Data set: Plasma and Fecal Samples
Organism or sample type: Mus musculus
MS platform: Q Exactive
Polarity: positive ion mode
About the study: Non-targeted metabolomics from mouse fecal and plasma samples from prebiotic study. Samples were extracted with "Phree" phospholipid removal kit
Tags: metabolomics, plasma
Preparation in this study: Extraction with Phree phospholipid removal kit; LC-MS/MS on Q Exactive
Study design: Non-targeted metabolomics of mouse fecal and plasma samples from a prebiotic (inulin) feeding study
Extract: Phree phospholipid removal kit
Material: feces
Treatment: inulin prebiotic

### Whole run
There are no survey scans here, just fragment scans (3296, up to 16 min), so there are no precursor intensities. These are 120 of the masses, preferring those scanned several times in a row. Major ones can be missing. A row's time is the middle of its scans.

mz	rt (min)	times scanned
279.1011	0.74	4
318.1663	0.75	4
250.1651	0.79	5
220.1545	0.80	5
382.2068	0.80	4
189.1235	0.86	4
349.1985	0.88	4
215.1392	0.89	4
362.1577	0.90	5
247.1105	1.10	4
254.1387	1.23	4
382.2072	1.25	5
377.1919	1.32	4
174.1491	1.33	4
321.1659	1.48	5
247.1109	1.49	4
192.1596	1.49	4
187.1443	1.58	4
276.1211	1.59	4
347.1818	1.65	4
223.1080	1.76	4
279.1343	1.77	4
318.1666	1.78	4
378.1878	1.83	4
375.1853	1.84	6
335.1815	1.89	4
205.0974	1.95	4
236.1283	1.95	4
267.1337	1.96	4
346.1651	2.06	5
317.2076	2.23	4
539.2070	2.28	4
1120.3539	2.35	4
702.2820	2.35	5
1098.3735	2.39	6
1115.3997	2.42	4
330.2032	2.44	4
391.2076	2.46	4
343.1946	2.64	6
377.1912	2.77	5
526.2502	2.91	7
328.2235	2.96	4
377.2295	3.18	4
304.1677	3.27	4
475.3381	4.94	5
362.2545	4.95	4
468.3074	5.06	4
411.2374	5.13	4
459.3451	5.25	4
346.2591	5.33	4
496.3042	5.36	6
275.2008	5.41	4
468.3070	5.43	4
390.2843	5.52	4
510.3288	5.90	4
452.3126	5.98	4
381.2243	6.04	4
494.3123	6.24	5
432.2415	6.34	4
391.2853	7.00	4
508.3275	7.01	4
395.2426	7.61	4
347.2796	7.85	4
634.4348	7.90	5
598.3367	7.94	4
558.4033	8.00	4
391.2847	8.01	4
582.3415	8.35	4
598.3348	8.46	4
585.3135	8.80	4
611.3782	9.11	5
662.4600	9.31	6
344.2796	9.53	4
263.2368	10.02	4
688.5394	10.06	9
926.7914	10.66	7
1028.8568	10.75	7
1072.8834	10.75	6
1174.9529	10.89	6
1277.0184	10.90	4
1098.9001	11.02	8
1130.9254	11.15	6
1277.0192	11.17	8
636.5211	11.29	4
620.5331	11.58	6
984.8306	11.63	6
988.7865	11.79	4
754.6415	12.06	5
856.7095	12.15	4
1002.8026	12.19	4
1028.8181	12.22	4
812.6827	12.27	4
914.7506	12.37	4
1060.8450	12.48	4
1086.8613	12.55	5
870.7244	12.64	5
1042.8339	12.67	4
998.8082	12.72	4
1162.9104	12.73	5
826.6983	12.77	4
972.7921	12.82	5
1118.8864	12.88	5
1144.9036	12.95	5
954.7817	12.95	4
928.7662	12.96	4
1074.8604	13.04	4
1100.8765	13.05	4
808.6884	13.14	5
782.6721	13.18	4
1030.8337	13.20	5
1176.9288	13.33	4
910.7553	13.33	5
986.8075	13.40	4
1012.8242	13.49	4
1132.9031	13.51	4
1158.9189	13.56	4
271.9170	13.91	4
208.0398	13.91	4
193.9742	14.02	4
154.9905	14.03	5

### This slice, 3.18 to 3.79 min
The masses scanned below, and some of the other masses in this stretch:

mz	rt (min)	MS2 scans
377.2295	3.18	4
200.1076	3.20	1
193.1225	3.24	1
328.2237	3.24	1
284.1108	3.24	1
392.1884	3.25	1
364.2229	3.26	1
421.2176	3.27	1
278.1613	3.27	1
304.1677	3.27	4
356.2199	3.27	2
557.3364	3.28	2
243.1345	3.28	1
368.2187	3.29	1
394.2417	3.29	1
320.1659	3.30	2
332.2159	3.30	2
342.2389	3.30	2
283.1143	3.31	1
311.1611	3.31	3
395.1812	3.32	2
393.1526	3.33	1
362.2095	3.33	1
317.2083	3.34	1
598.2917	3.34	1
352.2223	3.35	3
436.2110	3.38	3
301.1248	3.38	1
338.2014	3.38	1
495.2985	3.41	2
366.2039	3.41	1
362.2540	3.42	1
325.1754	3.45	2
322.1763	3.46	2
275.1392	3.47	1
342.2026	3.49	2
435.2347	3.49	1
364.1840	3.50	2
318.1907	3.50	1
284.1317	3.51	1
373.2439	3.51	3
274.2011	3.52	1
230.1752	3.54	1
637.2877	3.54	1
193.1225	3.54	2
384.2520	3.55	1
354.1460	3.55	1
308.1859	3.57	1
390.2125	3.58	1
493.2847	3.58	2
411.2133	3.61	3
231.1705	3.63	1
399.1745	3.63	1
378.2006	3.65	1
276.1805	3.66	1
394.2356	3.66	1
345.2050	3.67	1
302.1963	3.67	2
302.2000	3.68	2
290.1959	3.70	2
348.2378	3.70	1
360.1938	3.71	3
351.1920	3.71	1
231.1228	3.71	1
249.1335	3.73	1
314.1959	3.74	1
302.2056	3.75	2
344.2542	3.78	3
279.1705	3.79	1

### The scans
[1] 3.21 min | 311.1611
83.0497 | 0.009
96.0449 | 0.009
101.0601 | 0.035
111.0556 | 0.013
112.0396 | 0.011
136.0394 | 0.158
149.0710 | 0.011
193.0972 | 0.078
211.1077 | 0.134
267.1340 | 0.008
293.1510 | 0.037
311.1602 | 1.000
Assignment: Precursor loses H2O to 293.1510. Candidate ion formulas, none certain: C15H23N2O5+ 0.90. If right, neutral C15H22N2O5, [M+H]+. Under C15H23N2O5+: fragment formulas: 293.1510 C15H21N2O4+, 267.1340 C13H19N2O4+, 211.1077 C10H15N2O3+, 193.0972 C10H13N2O2+, 149.0710 C8H9N2O+, 136.0394 C7H6NO2+, 112.0396 C5H6NO2+, 111.0556 C5H7N2O+, 101.0601 C5H9O2+, 96.0449 C5H6NO+, 83.0497 C5H7O+. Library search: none.

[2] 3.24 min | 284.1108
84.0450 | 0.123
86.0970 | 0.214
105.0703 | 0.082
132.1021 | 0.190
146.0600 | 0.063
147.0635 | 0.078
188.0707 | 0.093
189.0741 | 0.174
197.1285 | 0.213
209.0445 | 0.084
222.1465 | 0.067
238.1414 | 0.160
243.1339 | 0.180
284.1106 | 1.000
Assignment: Ion formula probably C16H15N2O3+. What was isolated is the M+1 isotope of that ion.

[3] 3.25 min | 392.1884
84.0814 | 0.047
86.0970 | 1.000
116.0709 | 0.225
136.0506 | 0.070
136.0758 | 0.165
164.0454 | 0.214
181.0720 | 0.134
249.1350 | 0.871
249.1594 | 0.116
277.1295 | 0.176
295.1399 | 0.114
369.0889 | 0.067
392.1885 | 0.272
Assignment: Small ions: 116.0709 C5H10NO2+, 86.0970 C5H12N+. Commonly read as 86.0970 (leucine or isoleucine immonium), though other structures fit. Formula: undetermined. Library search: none.

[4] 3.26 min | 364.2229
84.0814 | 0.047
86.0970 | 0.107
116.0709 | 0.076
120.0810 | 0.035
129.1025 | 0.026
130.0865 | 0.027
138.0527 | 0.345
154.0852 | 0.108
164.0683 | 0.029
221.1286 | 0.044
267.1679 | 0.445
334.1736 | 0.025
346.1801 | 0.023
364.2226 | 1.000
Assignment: Ion formula probably C19H30N3O4+. This spectrum alone may not be enough to confirm it.

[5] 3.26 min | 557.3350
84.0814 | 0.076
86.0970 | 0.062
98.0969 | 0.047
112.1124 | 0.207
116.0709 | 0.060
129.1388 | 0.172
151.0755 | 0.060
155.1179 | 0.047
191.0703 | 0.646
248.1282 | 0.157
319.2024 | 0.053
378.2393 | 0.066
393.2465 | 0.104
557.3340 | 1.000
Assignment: Ion formula probably C30H45N4O6+.
Peak assignments:
84.0814: C5H10N+
86.0970: C5H12N+
98.0969: C6H12N+
112.1124: C7H14N+
116.0709: C5H10NO2+
129.1388: C7H17N2+
151.0755: C9H11O2+
155.1179: C8H15N2O+
191.0703: C11H11O3+
248.1282: C14H18NO3+
319.2024: C18H27N2O3+
378.2393: C20H32N3O4+
393.2465: C29H31N+•
557.3340: C30H45N4O6+ (precursor)

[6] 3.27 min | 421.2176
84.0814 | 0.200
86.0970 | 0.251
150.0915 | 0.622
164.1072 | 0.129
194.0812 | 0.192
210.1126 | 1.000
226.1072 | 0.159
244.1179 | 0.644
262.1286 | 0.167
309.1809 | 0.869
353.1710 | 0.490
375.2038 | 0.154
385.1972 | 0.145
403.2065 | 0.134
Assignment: Precursor loses H2O to 403.2065, 2 H2O to 385.1972. Candidate ion formulas, none certain: C18H33N2O9+ 0.71. If right, neutral C18H32N2O9, [M+H]+. Under C18H33N2O9+: fragment formulas: 403.2065 C18H31N2O8+, 385.1972 C18H29N2O7+, 353.1710 C17H25N2O6+, 309.1809 C16H25N2O4+, 262.1286 C11H20NO6+, 244.1179 C11H18NO5+, 226.1072 C11H16NO4+, 210.1126 C11H16NO3+, 194.0812 C10H12NO3+, 164.1072 C10H14NO+, 150.0915 C9H12NO+, 86.0970 C5H12N+, 84.0814 C5H10N+. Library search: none.

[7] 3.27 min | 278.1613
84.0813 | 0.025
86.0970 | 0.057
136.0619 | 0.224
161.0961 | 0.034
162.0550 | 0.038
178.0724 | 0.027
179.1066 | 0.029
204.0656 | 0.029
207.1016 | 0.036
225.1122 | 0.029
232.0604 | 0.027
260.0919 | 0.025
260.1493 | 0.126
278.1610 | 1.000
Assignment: Ion formula probably C13H20N5O2+.
Peak assignments:
84.0813: C5H10N+
86.0970: C5H12N+
136.0619: C5H6N5+
162.0550: C9H8NO2+
178.0724: C7H8N5O+
204.0656: C9H8N4O2+•
207.1016: C10H13N3O2+•
278.1610: C13H20N5O2+ (precursor)

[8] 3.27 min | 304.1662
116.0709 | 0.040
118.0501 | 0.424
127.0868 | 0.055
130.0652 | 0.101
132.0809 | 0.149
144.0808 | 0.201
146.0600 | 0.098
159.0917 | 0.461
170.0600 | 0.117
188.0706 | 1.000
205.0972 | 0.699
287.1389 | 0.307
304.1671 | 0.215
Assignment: [M+H]+ of C16H21N3O3; probably Val-trp, CC(C)C(N)C(=O)NC(Cc1c[nH]c2ccccc12)C(=O)O or a near isomer. Class: Carboxylic acids and derivatives.
Ranked candidates for C16H21N3O3 [M+H]+:
Val-trp, CC(C)C(N)C(=O)NC(Cc1c[nH]c2ccccc12)C(=O)O 0.25
tryptophylvaline, CC(C)C(NC(=O)C(N)Cc1c[nH]c2ccccc12)C(=O)O 0.09
none of these 0.66
Peak assignments:
116.0709: C5H10NO2+
118.0501: C4H8NO3+
127.0868: C6H11N2O+
130.0652: C9H8N+
132.0809: C9H10N+
144.0808: C10H10N+
146.0600: C9H8NO+
159.0917: C10H11N2+
170.0600: C11H8NO+
188.0706: C11H10NO2+
205.0972: C11H13N2O2+ loss of C5H9NO
287.1389: C16H19N2O3+ loss of NH3
304.1671: C16H22N3O3+ (precursor)

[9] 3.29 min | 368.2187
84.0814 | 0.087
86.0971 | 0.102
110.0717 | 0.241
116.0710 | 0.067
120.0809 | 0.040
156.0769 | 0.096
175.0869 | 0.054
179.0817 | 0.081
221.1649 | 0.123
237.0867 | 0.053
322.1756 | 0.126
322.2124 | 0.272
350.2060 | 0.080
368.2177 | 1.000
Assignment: Ion formula probably C18H30N3O5+. This scan alone may not settle the call.
Peak assignments:
84.0814: C5H10N+
86.0971: C5H12N+
110.0717: C5H8N3+
116.0710: C5H10NO2+
120.0809: C8H10N+
156.0769: C6H10N3O2+
175.0869: C10H11N2O+
179.0817: C9H11N2O2+
221.1649: C13H21N2O+
237.0867: C11H13N2O4+
322.1756: C16H24N3O4+ loss of C2H6O
322.2124: C17H28N3O3+ loss of CH2O2
368.2177: C18H30N3O5+ (precursor)

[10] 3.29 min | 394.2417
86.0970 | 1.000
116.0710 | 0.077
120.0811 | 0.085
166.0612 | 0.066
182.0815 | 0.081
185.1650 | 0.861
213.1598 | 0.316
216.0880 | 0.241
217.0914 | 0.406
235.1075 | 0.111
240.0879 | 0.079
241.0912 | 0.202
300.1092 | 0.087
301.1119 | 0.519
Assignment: Small ions: 120.0811 C8H10N+, 116.0710 C5H10NO2+, 86.0970 C5H12N+. Commonly read as 86.0970 (leucine or isoleucine immonium), though other structures fit. Formula: undetermined. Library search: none.

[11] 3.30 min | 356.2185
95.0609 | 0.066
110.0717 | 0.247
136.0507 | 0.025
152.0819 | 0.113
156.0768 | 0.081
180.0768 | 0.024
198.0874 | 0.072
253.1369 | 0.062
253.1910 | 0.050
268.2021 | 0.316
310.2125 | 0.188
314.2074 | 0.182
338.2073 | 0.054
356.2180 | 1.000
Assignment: Likely N(alpha)-acetyl-N(tele)-(1,4-dihydroxynonan-3-yl)-histidine, CCCCCC(O)C(CCO)n1cnc(CC(NC(C)=O)C(=O)O)c1 (C17H29N3O5, [M+H]+). Class: Carboxylic acids and derivatives.
Ranked candidates for C17H29N3O5 [M+H]+:
N(alpha)-acetyl-N(tele)-(1,4-dihydroxynonan-3-yl)-histidine, CCCCCC(O)C(CCO)n1cnc(CC(NC(C)=O)C(=O)O)c1 0.75
none of these 0.25
Peak assignments:
95.0609: C5H7N2+
110.0717: C5H8N3+ histidine immonium
136.0507: C6H6N3O+
152.0819: C7H10N3O+
156.0768: C6H10N3O2+
180.0768: C8H10N3O2+
198.0874: C8H12N3O3+ from *n1cnc(CC(NC(C)=O)C(=O)O)c1
253.1910: C14H25N2O2+
268.2021: C14H26N3O2+ loss of C3H4O3
310.2125: C16H28N3O3+ loss of CH2O2
314.2074: C15H28N3O4+ loss of C2H2O
338.2073: C17H28N3O4+ loss of H2O
356.2180: C17H30N3O5+ (precursor)

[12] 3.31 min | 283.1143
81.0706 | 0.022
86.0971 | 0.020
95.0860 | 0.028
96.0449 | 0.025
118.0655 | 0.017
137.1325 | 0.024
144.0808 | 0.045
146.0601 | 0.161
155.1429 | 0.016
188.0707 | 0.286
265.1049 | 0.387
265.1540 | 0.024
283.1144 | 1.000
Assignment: Precursor loses H2O to 265.1049. Small ions: 95.0860 C7H11+, 81.0706 C6H9+. Formula: undetermined. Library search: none.

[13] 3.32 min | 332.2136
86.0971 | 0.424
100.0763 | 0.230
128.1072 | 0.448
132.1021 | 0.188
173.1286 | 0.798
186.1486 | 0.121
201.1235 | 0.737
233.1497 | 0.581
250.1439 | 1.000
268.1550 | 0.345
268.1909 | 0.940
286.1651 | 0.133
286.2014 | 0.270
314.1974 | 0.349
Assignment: Small ions: 132.1021 C6H14NO2+, 128.1072 C7H14NO+, 100.0763 C5H10NO+, 86.0971 C5H12N+. Commonly read as 86.0971 (leucine or isoleucine immonium), though other structures fit. Formula: undetermined. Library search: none.

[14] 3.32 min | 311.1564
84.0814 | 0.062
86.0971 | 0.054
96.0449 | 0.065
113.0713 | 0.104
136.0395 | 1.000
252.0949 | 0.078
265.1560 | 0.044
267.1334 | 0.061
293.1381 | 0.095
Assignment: Small ions: 113.0713 C5H9N2O+, 96.0449 C5H6NO+, 86.0971 C5H12N+, 84.0814 C5H10N+. Formula: undetermined. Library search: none.

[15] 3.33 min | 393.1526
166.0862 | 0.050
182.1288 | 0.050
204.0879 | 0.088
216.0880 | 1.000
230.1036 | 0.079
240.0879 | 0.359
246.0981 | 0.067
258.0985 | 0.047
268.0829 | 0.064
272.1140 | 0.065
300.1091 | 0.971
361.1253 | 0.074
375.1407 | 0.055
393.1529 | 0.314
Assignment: Tentatively COC(=O)NC(C(=O)OC)C(O)Cc1c(C)nc2n(C)c3nc[nH]c3c(=O)n12 (C16H20N6O6, [M+H]+). This scan alone may not settle the call.
Ranked candidates for C16H20N6O6 [M+H]+:
COC(=O)NC(C(=O)OC)C(O)Cc1c(C)nc2n(C)c3nc[nH]c3c(=O)n12 0.60
none of these 0.40
Peak assignments:
166.0862: C9H12NO2+
182.1288: C9H16N3O+
300.1091: C14H14N5O3+ loss of C2H7NO3
361.1253: C15H17N6O5+ loss of CH4O
375.1407: C16H19N6O5+ loss of H2O
393.1529: C16H21N6O6+ (precursor)

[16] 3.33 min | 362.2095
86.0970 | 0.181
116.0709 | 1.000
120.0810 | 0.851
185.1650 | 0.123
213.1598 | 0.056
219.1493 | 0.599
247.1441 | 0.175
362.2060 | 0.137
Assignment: [M+H]+ of C19H27N3O4; a weak lead is Phe-Val-Pro, CC(C)C(NC(=O)C(N)Cc1ccccc1)C(=O)N1CCCC1C(=O)O or something close to it. Class: Carboxylic acids and derivatives.
Ranked candidates for C19H27N3O4 [M+H]+:
Phe-Val-Pro, CC(C)C(NC(=O)C(N)Cc1ccccc1)C(=O)N1CCCC1C(=O)O 0.09
Val-Phe-Pro, CC(C)C(N)C(=O)NC(Cc1ccccc1)C(=O)N1CCCC1C(=O)O 0.07
none of these 0.84
Peak assignments:
86.0970: C5H12N+
116.0709: C5H10NO2+
120.0810: C8H10N+
185.1650: C10H21N2O+
213.1598: C11H21N2O2+
219.1493: C13H19N2O+
247.1441: C14H19N2O2+
362.2060: C19H28N3O4+ (precursor)

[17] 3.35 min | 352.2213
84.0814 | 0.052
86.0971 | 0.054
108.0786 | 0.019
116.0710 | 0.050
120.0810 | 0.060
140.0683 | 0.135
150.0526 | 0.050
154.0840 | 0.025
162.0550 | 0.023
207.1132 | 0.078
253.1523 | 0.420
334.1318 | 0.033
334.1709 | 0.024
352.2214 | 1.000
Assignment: Ion formula probably C16H31N3NaO4+.
Peak assignments:
84.0814: C5H10N+
86.0971: C5H12N+
108.0786: C5H11NNa+
116.0710: C5H10NO2+
120.0810: C8H10N+
140.0683: C5H11NNaO2+
150.0526: C6H9NNaO2+
154.0840: C6H13NNaO2+
162.0550: C9H8NO2+
253.1523: C11H22N2NaO3+ loss of C5H9NO
352.2214: C16H31N3NaO4+ (precursor)

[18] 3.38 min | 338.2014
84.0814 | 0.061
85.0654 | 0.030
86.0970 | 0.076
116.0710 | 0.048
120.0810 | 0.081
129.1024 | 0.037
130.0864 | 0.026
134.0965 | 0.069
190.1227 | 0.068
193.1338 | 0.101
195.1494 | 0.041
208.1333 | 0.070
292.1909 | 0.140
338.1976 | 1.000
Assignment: Small ions: 134.0965 C9H12N+, 120.0810 C8H10N+, 116.0710 C5H10NO2+, 86.0970 C5H12N+, 85.0654 C5H9O+, 84.0814 C5H10N+. Commonly read as 120.0810 (phenylalanine immonium), 86.0970 (leucine or isoleucine immonium), 84.0814 (lysine or pipecolate immonium), though other structures fit. Formula: undetermined. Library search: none.

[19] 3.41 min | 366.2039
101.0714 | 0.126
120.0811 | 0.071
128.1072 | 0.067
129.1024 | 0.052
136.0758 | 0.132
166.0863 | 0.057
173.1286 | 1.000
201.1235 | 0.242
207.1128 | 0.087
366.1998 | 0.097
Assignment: [M+H]+ of C18H27N3O5; a weak lead is Thr-Val-Phe, CC(C)C(NC(=O)C(N)C(C)O)C(=O)NC(Cc1ccccc1)C(=O)O or something close to it. Class: Polypeptides.
Peak assignments:
101.0714: C4H9N2O+
120.0811: C8H10N+
128.1072: C7H14NO+
129.1024: C6H13N2O+
136.0758: C8H10NO+
166.0863: C9H12NO2+
173.1286: C8H17N2O2+
201.1235: C9H17N2O3+
207.1128: C11H15N2O2+
366.1998: C18H28N3O5+ (precursor)

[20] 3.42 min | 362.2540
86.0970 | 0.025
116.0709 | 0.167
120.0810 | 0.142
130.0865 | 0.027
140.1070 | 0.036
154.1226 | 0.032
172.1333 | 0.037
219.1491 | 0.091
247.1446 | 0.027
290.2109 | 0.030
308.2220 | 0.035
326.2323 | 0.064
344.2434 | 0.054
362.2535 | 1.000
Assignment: Ion formula probably C18H36NO6+.
Peak assignments:
86.0970: C5H12N+
116.0709: C5H10NO2+
120.0810: C8H10N+
130.0865: C6H12NO2+
140.1070: C8H14NO+
154.1226: C9H16NO+
172.1333: C9H18NO2+
290.2109: C18H28NO2+
308.2220: C18H30NO3+ loss of 3 H2O
326.2323: C18H32NO4+ loss of 2 H2O
344.2434: C18H34NO5+ loss of H2O
362.2535: C18H36NO6+ (precursor)

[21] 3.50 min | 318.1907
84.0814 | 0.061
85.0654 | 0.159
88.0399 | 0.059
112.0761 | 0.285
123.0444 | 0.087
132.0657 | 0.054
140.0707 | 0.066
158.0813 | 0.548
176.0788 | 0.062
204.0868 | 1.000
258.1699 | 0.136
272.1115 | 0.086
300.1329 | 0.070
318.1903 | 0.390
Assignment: Ion formula probably C15H28NO6+. This scan alone may not settle the call.
Peak assignments:
84.0814: C5H10N+
85.0654: C5H9O+
88.0399: C3H6NO2+
112.0761: C6H10NO+
123.0444: C7H7O2+
132.0657: C5H10NO3+
140.0707: C7H10NO2+
158.0813: C7H12NO3+
204.0868: C8H14NO5+
258.1699: C13H24NO4+ loss of C2H4O2
318.1903: C15H28NO6+ (precursor)

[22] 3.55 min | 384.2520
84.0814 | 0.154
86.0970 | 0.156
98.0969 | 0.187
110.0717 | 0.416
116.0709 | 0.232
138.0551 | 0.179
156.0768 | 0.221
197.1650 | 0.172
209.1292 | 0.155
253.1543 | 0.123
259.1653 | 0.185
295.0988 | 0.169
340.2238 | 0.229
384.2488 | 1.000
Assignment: Small ions: 156.0768 C6H10N3O2+, 116.0709 C5H10NO2+, 98.0969 C6H12N+, 86.0970 C5H12N+, 84.0814 C5H10N+. Commonly read as 86.0970 (leucine or isoleucine immonium), 84.0814 (lysine or pipecolate immonium), though other structures fit. Formula: undetermined. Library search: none.

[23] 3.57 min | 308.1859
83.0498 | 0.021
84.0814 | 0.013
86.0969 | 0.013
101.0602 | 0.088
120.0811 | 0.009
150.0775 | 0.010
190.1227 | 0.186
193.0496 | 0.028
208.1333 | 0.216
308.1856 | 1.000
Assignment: Ion formula probably C17H26NO4+.
Peak assignments:
83.0498: C5H7O+
84.0814: C5H10N+
86.0969: C5H12N+
101.0602: C5H9O2+
120.0811: C8H10N+
190.1227: C12H16NO+
193.0496: C10H9O4+
208.1333: C12H18NO2+
308.1856: C17H26NO4+ (precursor)

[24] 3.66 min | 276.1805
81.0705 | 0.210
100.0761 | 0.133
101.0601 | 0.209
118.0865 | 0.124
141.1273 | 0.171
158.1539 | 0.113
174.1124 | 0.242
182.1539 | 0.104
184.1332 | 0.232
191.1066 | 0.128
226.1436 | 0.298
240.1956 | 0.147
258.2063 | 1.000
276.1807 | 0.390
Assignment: Ion formula probably C13H26NO5+. This spectrum alone may not be enough to confirm it.
Peak assignments:
81.0705: C6H9+
100.0761: C5H10NO+
101.0601: C5H9O2+
118.0865: C5H12NO2+
141.1273: C9H17O+
158.1539: C9H20NO+
174.1124: C8H16NO3+
182.1539: C11H20NO+ loss of C2H6O4
184.1332: C10H18NO2+ loss of C3H8O3
191.1066: C12H15O2+
226.1436: C12H20NO3+
276.1807: C13H26NO5+ (precursor)

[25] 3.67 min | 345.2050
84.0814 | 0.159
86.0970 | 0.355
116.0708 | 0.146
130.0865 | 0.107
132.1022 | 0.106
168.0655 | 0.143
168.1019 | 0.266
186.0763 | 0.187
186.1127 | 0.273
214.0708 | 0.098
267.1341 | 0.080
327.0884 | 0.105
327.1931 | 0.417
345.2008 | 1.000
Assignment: Ion formula probably C16H29N2O6+.
Peak assignments:
84.0814: C5H10N+
86.0970: C5H12N+
116.0708: C5H10NO2+
130.0865: C6H12NO2+
132.1022: C6H14NO2+
168.0655: C8H10NO3+
168.1019: C9H14NO2+
186.0763: C8H12NO4+
186.1127: C9H16NO3+
214.0708: C9H12NO5+
267.1341: C13H19N2O4+
327.1931: C16H27N2O5+ loss of H2O
345.2008: C16H29N2O6+ (precursor)

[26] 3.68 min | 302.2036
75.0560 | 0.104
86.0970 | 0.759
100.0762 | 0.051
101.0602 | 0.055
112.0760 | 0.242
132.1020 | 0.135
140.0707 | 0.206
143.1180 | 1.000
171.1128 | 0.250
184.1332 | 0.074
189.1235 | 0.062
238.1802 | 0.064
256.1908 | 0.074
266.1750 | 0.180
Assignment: Small ions: 101.0602 C5H9O2+, 100.0762 C5H10NO+, 86.0970 C5H12N+, 75.0560 C2H7N2O+. Commonly read as 86.0970 (leucine or isoleucine immonium), though other structures fit. Formula: undetermined. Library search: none.

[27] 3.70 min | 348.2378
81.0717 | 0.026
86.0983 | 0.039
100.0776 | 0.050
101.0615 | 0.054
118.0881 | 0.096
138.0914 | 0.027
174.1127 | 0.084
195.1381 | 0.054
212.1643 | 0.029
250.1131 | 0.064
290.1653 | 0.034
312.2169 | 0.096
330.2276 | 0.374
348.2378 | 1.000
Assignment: Precursor loses H2O to 330.2276, 2 H2O to 312.2169. Candidate ion formulas, none certain: C17H34NO6+ 0.86. If right, neutral C17H33NO6, [M+H]+. Under C17H34NO6+: peaks explained: 330.2276 C17H32NO5+, 312.2169 C17H30NO4+, 212.1643 C12H22NO2+, 174.1127 C8H16NO3+, 138.0914 C8H12NO+. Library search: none.

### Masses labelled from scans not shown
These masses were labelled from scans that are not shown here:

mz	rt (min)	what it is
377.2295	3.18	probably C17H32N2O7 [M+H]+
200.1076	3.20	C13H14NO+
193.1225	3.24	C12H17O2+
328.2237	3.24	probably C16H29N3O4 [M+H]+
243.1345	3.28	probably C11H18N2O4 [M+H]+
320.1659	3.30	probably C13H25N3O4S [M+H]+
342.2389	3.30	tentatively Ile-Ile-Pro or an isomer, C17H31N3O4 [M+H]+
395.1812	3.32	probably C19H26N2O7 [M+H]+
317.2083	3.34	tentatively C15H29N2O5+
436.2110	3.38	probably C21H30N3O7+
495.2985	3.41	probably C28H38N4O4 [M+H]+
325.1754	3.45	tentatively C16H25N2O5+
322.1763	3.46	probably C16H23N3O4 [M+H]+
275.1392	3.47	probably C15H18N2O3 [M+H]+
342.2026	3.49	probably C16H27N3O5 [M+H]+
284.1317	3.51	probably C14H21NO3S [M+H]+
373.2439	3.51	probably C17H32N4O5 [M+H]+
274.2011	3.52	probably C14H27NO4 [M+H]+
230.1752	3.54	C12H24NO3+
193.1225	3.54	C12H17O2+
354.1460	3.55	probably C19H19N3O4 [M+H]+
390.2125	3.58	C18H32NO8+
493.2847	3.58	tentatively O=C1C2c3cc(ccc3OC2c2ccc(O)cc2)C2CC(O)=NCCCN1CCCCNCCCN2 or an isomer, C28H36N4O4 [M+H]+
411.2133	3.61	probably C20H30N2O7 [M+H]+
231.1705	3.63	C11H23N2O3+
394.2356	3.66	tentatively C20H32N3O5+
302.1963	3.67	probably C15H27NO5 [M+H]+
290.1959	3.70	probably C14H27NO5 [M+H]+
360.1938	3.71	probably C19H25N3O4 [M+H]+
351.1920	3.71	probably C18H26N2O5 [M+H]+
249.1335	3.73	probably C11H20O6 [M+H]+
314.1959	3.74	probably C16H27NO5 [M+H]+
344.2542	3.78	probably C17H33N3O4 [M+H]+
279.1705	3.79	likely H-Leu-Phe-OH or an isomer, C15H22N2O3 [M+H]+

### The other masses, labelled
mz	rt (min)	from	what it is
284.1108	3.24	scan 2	perhaps an isotope peak of C16H15N2O3+
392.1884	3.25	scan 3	unknown
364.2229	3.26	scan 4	tentatively C19H30N3O4+
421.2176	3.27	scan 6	unknown
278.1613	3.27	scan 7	tentatively C13H20N5O2+
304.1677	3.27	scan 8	likely Val-trp or an isomer, C16H21N3O3 [M+H]+
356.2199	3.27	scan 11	likely N(alpha)-acetyl-N(tele)-(1,4-dihydroxynonan-3-yl)-histidine, C17H29N3O5 [M+H]+
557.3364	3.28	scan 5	tentatively C30H45N4O6+
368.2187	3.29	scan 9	tentatively C18H30N3O5+
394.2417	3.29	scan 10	unknown
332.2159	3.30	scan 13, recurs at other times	unknown (perhaps background, or a peak's tail)
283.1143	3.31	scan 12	unknown
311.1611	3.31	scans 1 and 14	unknown
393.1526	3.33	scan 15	tentatively COC(=O)NC(C(=O)OC)C(O)Cc1c(C)nc2n(C)c3nc[nH]c3c(=O)n12, C16H20N6O6 [M+H]+
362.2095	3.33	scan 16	tentatively Phe-Val-Pro or an isomer, C19H27N3O4 [M+H]+
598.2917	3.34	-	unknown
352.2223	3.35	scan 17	tentatively C16H31N3NaO4+
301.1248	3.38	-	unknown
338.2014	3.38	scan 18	unknown
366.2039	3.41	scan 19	tentatively Thr-Val-Phe or an isomer, C18H27N3O5 [M+H]+
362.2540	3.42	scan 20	tentatively C18H36NO6+
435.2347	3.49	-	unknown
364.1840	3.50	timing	probably [M+Na]+ of the molecule that gives 342.2026 (C16H27N3O5)
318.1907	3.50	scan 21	tentatively C15H28NO6+
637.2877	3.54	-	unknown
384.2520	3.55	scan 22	unknown
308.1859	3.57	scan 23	tentatively C17H26NO4+
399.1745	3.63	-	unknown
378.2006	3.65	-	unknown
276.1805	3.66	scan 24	tentatively C13H26NO5+
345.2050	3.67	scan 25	tentatively C16H29N2O6+
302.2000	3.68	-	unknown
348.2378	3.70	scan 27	unknown
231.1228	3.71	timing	probably [M+H-H2O]+ of the molecule that gives 249.1335 (C11H20O6)
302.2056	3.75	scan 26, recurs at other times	unknown (perhaps background, or a peak's tail)

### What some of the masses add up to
- At 3.49 min, 2 masses probably come from one molecule, C16H27N3O5: 342.2026 [M+H]+ and 364.1840 [M+Na]+.
- At 3.73 min, 2 masses probably come from one molecule, C11H20O6: 249.1335 [M+H]+ and 231.1228 [M+H-H2O]+.